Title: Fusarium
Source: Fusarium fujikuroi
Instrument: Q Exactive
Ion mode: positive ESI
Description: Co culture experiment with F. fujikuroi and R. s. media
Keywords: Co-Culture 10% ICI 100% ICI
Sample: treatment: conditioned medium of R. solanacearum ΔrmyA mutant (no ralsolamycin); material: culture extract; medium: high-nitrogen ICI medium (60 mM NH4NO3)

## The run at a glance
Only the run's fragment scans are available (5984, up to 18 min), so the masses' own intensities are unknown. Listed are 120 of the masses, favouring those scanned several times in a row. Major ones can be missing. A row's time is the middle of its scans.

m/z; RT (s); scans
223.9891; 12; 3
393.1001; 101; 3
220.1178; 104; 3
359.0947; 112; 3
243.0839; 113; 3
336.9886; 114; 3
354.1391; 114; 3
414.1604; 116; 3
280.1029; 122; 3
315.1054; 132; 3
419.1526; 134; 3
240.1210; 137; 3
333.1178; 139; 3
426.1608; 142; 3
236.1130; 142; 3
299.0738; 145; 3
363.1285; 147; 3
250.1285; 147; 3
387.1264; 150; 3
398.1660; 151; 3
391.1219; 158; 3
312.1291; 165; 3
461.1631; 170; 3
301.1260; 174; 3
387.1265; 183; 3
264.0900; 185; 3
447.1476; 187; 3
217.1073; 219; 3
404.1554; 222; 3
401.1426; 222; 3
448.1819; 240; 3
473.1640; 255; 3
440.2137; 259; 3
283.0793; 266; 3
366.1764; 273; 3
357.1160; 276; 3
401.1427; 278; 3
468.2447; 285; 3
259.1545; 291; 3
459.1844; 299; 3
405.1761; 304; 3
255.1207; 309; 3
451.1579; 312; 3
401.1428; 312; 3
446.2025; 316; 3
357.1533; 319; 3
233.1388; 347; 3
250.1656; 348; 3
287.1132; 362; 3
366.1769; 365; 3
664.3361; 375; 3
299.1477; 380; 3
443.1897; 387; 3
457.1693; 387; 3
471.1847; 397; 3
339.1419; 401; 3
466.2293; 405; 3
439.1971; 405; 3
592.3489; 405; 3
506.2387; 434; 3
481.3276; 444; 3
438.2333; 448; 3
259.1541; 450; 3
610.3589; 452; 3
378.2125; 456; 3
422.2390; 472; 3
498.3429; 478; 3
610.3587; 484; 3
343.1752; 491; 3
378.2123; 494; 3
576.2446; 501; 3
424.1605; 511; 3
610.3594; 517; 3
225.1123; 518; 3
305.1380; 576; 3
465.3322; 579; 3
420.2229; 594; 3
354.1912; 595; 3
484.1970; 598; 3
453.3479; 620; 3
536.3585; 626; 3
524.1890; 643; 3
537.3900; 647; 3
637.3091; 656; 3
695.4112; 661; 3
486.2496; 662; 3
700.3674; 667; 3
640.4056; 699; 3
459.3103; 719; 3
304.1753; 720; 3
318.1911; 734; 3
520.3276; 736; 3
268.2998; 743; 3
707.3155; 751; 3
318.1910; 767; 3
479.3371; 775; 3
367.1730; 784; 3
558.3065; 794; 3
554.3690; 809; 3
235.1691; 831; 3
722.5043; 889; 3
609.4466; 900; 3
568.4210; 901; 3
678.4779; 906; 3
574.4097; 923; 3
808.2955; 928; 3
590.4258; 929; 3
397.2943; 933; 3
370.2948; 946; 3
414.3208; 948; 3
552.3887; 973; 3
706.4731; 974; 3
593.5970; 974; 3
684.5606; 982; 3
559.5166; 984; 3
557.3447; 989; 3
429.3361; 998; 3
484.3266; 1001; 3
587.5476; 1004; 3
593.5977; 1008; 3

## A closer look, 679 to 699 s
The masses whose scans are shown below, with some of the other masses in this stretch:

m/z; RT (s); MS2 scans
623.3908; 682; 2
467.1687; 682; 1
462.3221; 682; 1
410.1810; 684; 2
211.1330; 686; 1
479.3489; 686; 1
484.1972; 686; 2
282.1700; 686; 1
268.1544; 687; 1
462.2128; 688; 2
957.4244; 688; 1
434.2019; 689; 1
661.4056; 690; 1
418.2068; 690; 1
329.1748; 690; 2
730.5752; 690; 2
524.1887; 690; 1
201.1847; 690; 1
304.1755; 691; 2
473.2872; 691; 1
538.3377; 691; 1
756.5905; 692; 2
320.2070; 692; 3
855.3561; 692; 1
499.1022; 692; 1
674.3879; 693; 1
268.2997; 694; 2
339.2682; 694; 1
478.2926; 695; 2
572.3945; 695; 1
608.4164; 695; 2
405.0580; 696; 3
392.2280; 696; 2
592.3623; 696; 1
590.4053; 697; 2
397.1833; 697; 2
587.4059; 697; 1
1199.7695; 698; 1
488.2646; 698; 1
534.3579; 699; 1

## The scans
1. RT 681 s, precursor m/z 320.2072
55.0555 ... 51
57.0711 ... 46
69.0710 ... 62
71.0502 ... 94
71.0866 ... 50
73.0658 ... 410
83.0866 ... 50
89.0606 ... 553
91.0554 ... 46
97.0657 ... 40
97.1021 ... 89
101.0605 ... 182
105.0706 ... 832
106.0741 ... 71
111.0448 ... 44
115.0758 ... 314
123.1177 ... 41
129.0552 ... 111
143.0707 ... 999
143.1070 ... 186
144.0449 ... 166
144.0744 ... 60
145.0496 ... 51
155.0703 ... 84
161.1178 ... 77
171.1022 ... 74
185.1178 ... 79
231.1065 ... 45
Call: C15H30NO6+; most likely C15H26O6 as [M+NH4]+. No structure assigned.
Annotated peaks: 57.0711: C4H9+ | 69.0710: C5H9+ | 71.0502: C4H7O+ | 71.0866: C5H11+ | 73.0658: C4H9O+ | 83.0866: C6H11+ | 89.0606: C4H9O2+ | 91.0554: C7H7+ | 97.0657: C6H9O+ | 97.1021: C7H13+ | 101.0605: C5H9O2+ | 105.0706: C8H9+ | 111.0448: C6H7O2+ | 115.0758: C6H11O2+ | 123.1177: C9H15+ | 129.0552: C6H9O3+ | 143.1070: C8H15O2+ | 155.0703: C8H11O3+ | 161.1178: C8H17O3+ | 171.1022: C9H15O3+ | 185.1178: C10H17O3+

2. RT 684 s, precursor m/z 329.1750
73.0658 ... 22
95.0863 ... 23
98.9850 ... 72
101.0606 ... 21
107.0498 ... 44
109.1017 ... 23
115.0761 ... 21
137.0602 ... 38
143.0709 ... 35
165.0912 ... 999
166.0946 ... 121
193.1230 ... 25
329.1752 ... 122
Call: Ion formula C20H25O4+; adduct and structure open.
Annotated peaks: 107.0498: C7H7O+ | 165.0912: C10H13O2+ | 329.1752: precursor

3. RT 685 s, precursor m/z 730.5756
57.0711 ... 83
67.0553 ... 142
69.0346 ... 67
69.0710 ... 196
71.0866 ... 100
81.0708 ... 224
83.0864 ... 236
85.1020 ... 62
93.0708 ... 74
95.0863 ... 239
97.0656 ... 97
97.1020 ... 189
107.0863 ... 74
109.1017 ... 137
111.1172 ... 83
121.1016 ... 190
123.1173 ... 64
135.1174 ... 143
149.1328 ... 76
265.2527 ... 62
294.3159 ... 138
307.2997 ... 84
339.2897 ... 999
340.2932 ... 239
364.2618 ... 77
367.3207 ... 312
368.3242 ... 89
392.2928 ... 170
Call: Ion formula C41H81NO7P+; adduct and structure open. Class: Glycerophospholipids.
Annotated peaks: 57.0711: C4H9+ | 67.0553: C5H7+ | 69.0346: C4H5O+ | 69.0710: C5H9+ | 71.0866: C5H11+ | 81.0708: C6H9+ | 83.0864: C6H11+ | 85.1020: C6H13+ | 93.0708: C7H9+ | 95.0863: C7H11+ | 97.0656: C6H9O+ | 97.1020: C7H13+ | 107.0863: C8H11+ | 109.1017: C8H13+ | 111.1172: C8H15+ | 121.1016: C9H13+ | 123.1173: C9H15+ | 135.1174: C10H15+ | 149.1328: C11H17+ | 265.2527: C18H33O+ | 294.3159: C20H40N+ | 307.2997: C21H39O+ | 339.2897: C21H39O3+ | 364.2618: C18H39NO4P+ | 367.3207: C23H43O3+ | 392.2928: C20H43NO4P+

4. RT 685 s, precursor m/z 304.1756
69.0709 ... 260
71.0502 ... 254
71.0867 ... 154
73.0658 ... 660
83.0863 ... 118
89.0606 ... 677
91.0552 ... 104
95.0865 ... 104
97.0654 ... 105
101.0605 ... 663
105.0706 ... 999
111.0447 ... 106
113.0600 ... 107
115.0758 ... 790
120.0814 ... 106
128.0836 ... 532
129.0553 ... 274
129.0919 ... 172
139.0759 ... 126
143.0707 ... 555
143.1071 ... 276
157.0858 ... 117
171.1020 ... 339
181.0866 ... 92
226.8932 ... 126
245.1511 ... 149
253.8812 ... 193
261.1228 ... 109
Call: C14H26NO6+; most likely C14H22O6 as [M+NH4]+. No structure assigned.
Annotated peaks: 69.0709: C5H9+ | 71.0502: C4H7O+ | 71.0867: C5H11+ | 73.0658: C4H9O+ | 83.0863: C6H11+ | 89.0606: C4H9O2+ | 91.0552: C7H7+ | 95.0865: C7H11+ | 97.0654: C6H9O+ | 101.0605: C5H9O2+ | 105.0706: C8H9+ | 111.0447: C6H7O2+ | 113.0600: C6H9O2+ | 115.0758: C6H11O2+ | 129.0553: C6H9O3+ | 129.0919: C7H13O2+ | 139.0759: C8H11O2+ | 143.1071: C8H15O2+ | 157.0858: C8H13O3+ | 171.1020: C9H15O3+

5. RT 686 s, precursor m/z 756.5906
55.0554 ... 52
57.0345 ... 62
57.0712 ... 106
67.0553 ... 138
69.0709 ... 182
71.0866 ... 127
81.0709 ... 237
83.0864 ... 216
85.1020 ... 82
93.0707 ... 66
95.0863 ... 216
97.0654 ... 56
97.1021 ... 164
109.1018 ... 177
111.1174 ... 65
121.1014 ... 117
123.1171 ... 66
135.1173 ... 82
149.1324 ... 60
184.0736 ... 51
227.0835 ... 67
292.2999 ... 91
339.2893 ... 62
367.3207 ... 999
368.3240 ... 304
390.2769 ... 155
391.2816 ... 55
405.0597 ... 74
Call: C43H83NO7P+; most likely C43H82NO7P as [M+H]+. No structure assigned. Class: Glycerophospholipids.
Annotated peaks: 55.0554: C4H7+ | 57.0345: C3H5O+ | 67.0553: C5H7+ | 69.0709: C5H9+ | 71.0866: C5H11+ | 81.0709: C6H9+ | 83.0864: C6H11+ | 85.1020: C6H13+ | 93.0707: C7H9+ | 95.0863: C7H11+ | 97.0654: C6H9O+ | 97.1021: C7H13+ | 109.1018: C8H13+ | 111.1174: C8H15+ | 121.1014: C9H13+ | 123.1171: C9H15+ | 135.1173: C10H15+ | 149.1324: C11H17+ | 184.0736: C5H15NO4P+ | 227.0835: C11H16O3P+ | 292.2999: C20H38N+ | 339.2893: C21H39O3+ | 367.3207: C23H43O3+ | 390.2769: C20H41NO4P+

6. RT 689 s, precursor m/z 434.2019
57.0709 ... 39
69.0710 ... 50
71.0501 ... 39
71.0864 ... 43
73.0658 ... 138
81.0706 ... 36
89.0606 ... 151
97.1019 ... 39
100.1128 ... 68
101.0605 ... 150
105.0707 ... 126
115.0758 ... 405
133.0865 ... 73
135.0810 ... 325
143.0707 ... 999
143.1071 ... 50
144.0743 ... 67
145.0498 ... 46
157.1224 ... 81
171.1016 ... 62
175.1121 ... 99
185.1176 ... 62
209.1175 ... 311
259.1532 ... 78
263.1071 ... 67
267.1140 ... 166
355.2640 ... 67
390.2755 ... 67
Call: Best ion formula, uncertain: C19H32NO10+.
Annotated peaks: 69.0710: C5H9+ | 71.0864: C5H11+ | 73.0658: C4H9O+ | 89.0606: C4H9O2+ | 101.0605: C5H9O2+ | 105.0707: C8H9+ | 115.0758: C6H11O2+ | 133.0865: C6H13O3+ | 135.0810: C9H11O+ | 143.1071: C8H15O2+ | 145.0498: C6H9O4+ | 157.1224: C9H17O2+ | 171.1016: C9H15O3+ | 175.1121: C12H15O+ | 185.1176: C10H17O3+ | 209.1175: C12H17O3+

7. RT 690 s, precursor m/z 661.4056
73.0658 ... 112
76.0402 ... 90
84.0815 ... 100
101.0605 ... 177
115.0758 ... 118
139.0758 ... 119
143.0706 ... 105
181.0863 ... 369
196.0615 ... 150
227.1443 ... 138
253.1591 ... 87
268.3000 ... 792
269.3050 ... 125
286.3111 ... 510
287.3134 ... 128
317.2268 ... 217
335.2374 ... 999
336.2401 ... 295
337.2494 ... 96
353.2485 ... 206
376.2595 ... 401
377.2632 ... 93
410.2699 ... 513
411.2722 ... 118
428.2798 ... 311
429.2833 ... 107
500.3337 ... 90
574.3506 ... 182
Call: Small ions: 101.0605 C5H9O2+, 84.0815 C5H10N+, 76.0402 C2H6NO2+, 73.0658 C4H9O+. No formula scored well. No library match.

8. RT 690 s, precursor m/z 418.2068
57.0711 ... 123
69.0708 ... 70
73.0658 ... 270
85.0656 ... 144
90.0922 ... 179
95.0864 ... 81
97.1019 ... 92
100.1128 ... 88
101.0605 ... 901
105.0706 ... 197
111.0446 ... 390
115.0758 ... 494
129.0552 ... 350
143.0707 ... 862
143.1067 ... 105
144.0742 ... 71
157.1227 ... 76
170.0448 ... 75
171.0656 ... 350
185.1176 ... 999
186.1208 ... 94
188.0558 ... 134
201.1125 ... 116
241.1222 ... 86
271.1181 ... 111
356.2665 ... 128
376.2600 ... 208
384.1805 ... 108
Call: Tentative formulas, best first: C19H32NO9+, score 0.55. Under C19H32NO9+: assigned product ions: 271.1181 C13H19O6+, 241.1222 C16H17O2+, 201.1125 C10H17O4+, 188.0558 C7H10NO5+, 185.1176 C10H17O3+, 171.0656 C8H11O4+, 170.0448 C7H8NO4+, 157.1227 C9H17O2+, 143.1067 C8H15O2+, 129.0552 C6H9O3+, 115.0758 C6H11O2+, 111.0446 C6H7O2+, 105.0706 C8H9+, 101.0605 C5H9O2+, 97.1019 C7H13+, 95.0864 C7H11+, 85.0656 C5H9O+, 73.0658 C4H9O+, 69.0708 C5H9+, 57.0711 C4H9+. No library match.

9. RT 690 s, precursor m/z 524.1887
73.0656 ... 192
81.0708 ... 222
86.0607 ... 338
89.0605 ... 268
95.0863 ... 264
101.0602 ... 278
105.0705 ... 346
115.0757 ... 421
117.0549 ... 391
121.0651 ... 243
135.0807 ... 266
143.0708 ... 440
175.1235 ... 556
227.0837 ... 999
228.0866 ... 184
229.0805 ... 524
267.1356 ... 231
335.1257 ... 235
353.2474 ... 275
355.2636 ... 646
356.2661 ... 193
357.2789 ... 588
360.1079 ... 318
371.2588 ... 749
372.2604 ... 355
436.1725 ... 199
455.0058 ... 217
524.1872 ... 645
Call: Small ions: 117.0549 C5H9O3+, 105.0705 C8H9+, 95.0863 C7H11+, 89.0605 C4H9O2+, 86.0607 C4H8NO+, 81.0708 C6H9+, 73.0656 C4H9O+. No formula scored well. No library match.

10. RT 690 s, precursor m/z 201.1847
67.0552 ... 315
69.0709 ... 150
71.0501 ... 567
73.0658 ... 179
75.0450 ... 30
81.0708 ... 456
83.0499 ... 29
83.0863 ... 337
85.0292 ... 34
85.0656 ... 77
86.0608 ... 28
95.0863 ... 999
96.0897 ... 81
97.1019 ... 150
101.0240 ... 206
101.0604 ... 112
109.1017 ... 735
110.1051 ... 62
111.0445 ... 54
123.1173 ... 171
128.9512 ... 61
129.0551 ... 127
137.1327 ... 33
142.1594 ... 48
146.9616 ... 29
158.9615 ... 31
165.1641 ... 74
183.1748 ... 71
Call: Ion formula C12H25O2+; adduct and structure open.
Annotated peaks: 67.0552: C5H7+ | 69.0709: C5H9+ | 71.0501: C4H7O+ | 73.0658: C4H9O+ | 81.0708: C6H9+ | 83.0863: C6H11+ | 85.0656: C5H9O+ | 95.0863: C7H11+ | 97.1019: C7H13+ | 101.0604: C5H9O2+ | 109.1017: C8H13+ | 123.1173: C9H15+ | 165.1641: C12H21+ (2 H2O lost) | 183.1748: C12H23O+ (H2O lost)

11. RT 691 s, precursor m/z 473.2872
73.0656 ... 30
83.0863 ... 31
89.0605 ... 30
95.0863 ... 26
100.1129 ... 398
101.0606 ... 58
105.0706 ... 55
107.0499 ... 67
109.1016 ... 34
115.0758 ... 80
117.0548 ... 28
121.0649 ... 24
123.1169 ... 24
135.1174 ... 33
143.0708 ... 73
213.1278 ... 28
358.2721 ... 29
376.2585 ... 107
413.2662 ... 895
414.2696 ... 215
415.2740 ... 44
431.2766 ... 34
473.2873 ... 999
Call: C26H42NaO6+; most likely C26H42O6 as [M+Na]+. No structure assigned. Class: Steroids and steroid derivatives.
Annotated peaks: 101.0606: C5H9O2+ | 105.0706: C8H9+ | 107.0499: C7H7O+ | 115.0758: C6H11O2+ | 413.2662: C24H38NaO4+ (C2H4O2 lost) | 473.2873: precursor

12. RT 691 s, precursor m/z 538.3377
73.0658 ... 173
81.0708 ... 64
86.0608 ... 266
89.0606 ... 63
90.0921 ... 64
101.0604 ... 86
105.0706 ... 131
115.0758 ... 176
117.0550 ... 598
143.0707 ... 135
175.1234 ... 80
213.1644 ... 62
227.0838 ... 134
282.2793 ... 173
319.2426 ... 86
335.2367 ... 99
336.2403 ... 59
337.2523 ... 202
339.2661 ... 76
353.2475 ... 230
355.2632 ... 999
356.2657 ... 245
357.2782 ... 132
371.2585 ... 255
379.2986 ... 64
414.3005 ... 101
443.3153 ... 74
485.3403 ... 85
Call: Best ion formula, uncertain: C29H48NO8+. Another ion of the same compound would help confirm this.
Annotated peaks: 73.0658: C4H9O+ | 81.0708: C6H9+ | 86.0608: C4H8NO+ | 90.0921: C4H12NO+ | 101.0604: C5H9O2+ | 105.0706: C8H9+ | 115.0758: C6H11O2+ | 117.0550: C5H9O3+ | 213.1644: C16H21+ | 282.2793: C18H36NO+ | 336.2403: C16H34NO6+ | 355.2632: C24H35O2+ | 357.2782: C24H37O2+ | 371.2585: C24H35O3+ | 379.2986: C27H39O+ | 414.3005: C26H40NO3+ | 443.3153: C28H43O4+ (CH5NO4 lost)

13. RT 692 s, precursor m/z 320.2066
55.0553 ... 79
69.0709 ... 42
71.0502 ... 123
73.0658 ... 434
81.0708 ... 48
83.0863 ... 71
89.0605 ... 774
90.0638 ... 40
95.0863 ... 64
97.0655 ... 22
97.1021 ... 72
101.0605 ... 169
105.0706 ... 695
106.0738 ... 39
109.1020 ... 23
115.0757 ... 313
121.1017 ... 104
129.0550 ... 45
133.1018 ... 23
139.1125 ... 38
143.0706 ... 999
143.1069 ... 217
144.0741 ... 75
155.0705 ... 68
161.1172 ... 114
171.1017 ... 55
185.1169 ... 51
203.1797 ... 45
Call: C15H30NO6+; most likely C15H26O6 as [M+NH4]+. No structure assigned.
Annotated peaks: 55.0553: C4H7+ | 69.0709: C5H9+ | 71.0502: C4H7O+ | 73.0658: C4H9O+ | 81.0708: C6H9+ | 83.0863: C6H11+ | 89.0605: C4H9O2+ | 95.0863: C7H11+ | 97.1021: C7H13+ | 101.0605: C5H9O2+ | 105.0706: C8H9+ | 115.0757: C6H11O2+ | 121.1017: C9H13+ | 129.0550: C6H9O3+ | 143.1069: C8H15O2+ | 155.0705: C8H11O3+ | 161.1172: C8H17O3+ | 171.1017: C9H15O3+ | 185.1169: C10H17O3+

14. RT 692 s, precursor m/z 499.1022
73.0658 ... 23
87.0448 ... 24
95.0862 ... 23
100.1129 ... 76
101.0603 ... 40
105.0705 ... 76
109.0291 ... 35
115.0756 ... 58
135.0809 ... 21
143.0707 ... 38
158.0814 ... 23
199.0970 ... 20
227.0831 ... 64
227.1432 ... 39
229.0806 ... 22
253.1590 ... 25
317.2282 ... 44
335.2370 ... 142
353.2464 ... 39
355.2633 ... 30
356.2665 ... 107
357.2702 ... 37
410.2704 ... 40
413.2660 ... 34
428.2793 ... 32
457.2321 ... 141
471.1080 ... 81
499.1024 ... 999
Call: Losses from the precursor: CO to 471.1080. Small ions: 105.0705 C8H9+, 101.0603 C5H9O2+, 100.1129 C6H14N+, 95.0862 C7H11+, 87.0448 C4H7O2+, 73.0658 C4H9O+. No formula scored well. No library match.

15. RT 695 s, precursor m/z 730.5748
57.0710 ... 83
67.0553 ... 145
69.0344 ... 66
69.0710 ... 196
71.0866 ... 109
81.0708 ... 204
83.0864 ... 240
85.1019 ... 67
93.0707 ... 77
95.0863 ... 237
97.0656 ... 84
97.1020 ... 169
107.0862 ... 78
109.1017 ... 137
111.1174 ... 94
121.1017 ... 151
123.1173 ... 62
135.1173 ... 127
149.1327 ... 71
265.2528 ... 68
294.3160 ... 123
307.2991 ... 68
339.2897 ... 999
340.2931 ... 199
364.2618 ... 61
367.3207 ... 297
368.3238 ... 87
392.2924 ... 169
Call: Ion formula C41H81NO7P+; adduct and structure open.
Annotated peaks: 57.0710: C4H9+ | 67.0553: C5H7+ | 69.0344: C4H5O+ | 69.0710: C5H9+ | 71.0866: C5H11+ | 81.0708: C6H9+ | 83.0864: C6H11+ | 85.1019: C6H13+ | 93.0707: C7H9+ | 95.0863: C7H11+ | 97.0656: C6H9O+ | 97.1020: C7H13+ | 107.0862: C8H11+ | 109.1017: C8H13+ | 111.1174: C8H15+ | 121.1017: C9H13+ | 123.1173: C9H15+ | 135.1173: C10H15+ | 149.1327: C11H17+ | 265.2528: C18H33O+ | 294.3160: C20H40N+ | 307.2991: C21H39O+ | 339.2897: C21H39O3+ | 364.2618: C18H39NO4P+ | 367.3207: C23H43O3+ | 392.2924: C20H43NO4P+

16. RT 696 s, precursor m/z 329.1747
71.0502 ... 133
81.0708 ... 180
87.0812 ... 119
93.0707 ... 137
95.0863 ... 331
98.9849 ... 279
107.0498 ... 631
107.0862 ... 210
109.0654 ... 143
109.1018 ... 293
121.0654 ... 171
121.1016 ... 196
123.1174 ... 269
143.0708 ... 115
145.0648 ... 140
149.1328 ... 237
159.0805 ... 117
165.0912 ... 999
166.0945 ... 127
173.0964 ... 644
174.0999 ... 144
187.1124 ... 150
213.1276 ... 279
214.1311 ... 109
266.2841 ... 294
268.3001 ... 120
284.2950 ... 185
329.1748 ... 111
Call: Ion formula C20H25O4+; adduct and structure open.
Annotated peaks: 71.0502: C4H7O+ | 81.0708: C6H9+ | 87.0812: C5H11O+ | 93.0707: C7H9+ | 95.0863: C7H11+ | 107.0498: C7H7O+ | 107.0862: C8H11+ | 109.0654: C7H9O+ | 109.1018: C8H13+ | 121.0654: C8H9O+ | 121.1016: C9H13+ | 123.1174: C9H15+ | 145.0648: C10H9O+ | 149.1328: C11H17+ | 159.0805: C11H11O+ | 165.0912: C10H13O2+ | 173.0964: C12H13O+ | 187.1124: C13H15O+ | 213.1276: C15H17O+ | 329.1748: precursor

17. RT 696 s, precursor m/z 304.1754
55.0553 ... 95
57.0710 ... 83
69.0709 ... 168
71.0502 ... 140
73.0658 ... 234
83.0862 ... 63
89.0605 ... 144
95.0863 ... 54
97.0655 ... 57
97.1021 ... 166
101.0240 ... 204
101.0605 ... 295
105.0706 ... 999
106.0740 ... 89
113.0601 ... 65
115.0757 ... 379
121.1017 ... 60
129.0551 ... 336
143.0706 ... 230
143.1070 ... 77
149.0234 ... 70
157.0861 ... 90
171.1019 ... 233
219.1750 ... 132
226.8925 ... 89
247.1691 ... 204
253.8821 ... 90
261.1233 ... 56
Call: C14H26NO6+; most likely C14H22O6 as [M+NH4]+. No structure assigned.
Annotated peaks: 55.0553: C4H7+ | 57.0710: C4H9+ | 69.0709: C5H9+ | 71.0502: C4H7O+ | 73.0658: C4H9O+ | 83.0862: C6H11+ | 89.0605: C4H9O2+ | 95.0863: C7H11+ | 97.0655: C6H9O+ | 97.1021: C7H13+ | 101.0240: C4H5O3+ | 101.0605: C5H9O2+ | 105.0706: C8H9+ | 113.0601: C6H9O2+ | 115.0757: C6H11O2+ | 121.1017: C9H13+ | 129.0551: C6H9O3+ | 143.1070: C8H15O2+ | 149.0234: C8H5O3+ | 157.0861: C8H13O3+ | 171.1019: C9H15O3+

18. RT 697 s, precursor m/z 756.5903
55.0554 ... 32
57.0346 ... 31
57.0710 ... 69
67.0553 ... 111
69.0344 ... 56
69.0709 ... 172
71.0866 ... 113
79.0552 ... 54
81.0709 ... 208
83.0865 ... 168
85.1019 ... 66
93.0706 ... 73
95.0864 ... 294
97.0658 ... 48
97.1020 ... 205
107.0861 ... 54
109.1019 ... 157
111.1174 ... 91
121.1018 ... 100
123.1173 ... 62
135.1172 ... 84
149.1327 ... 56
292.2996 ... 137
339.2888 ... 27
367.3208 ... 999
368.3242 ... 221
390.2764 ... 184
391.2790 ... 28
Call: C43H83NO7P+; most likely C43H82NO7P as [M+H]+. No structure assigned. Class: Glycerophospholipids.
Annotated peaks: 57.0710: C4H9+ | 67.0553: C5H7+ | 69.0344: C4H5O+ | 69.0709: C5H9+ | 71.0866: C5H11+ | 79.0552: C6H7+ | 81.0709: C6H9+ | 83.0865: C6H11+ | 85.1019: C6H13+ | 93.0706: C7H9+ | 95.0864: C7H11+ | 97.0658: C6H9O+ | 97.1020: C7H13+ | 107.0861: C8H11+ | 109.1019: C8H13+ | 111.1174: C8H15+ | 121.1018: C9H13+ | 123.1173: C9H15+ | 135.1172: C10H15+ | 149.1327: C11H17+ | 292.2996: C20H38N+ | 367.3208: C23H43O3+ | 390.2764: C20H41NO4P+

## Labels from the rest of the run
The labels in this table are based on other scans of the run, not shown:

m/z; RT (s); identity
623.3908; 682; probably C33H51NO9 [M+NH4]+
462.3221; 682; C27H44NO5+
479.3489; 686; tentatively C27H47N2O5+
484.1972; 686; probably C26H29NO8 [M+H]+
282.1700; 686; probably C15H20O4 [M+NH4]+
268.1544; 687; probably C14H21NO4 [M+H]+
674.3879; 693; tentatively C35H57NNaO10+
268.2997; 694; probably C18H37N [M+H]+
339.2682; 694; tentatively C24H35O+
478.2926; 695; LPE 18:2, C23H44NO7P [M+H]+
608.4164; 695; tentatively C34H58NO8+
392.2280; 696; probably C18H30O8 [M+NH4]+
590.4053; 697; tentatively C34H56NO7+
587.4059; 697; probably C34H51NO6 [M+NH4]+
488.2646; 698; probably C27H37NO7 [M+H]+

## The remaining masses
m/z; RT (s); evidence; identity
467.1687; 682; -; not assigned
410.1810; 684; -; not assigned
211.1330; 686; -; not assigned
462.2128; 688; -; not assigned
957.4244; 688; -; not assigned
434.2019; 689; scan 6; tentatively C19H32NO10+
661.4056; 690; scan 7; not assigned
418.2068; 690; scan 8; not assigned
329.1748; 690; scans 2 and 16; C20H25O4+
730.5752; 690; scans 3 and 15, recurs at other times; C41H81NO7P+ (perhaps background, or a peak's tail)
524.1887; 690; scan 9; not assigned
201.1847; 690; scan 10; C12H25O2+
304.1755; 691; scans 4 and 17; probably C14H22O6 [M+NH4]+
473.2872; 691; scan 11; probably C26H42O6 [M+Na]+
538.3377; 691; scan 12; tentatively C29H48NO8+
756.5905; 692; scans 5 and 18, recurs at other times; probably C43H82NO7P [M+H]+ (perhaps background, or a peak's tail)
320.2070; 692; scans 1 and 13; probably C15H26O6 [M+NH4]+
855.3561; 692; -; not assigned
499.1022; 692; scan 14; not assigned
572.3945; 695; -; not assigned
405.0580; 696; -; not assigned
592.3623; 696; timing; probably [M+Na]+ of the molecule that gives 587.4059 (C34H51NO6)
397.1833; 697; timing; probably [M+Na]+ of the molecule that gives 392.2280 (C18H30O8)
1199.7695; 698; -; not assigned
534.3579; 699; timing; probably [M+H-2H2O]+ of the molecule that gives 587.4059 (C34H51NO6)

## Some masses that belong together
- At 696 s, 2 masses probably come from one molecule, C18H30O8: 392.2280 [M+NH4]+ and 397.1833 [M+Na]+.
- At 697 s, 3 masses probably come from one molecule, C34H51NO6: 587.4059 [M+NH4]+, 592.3623 [M+Na]+ and 534.3579 [M+H-2H2O]+.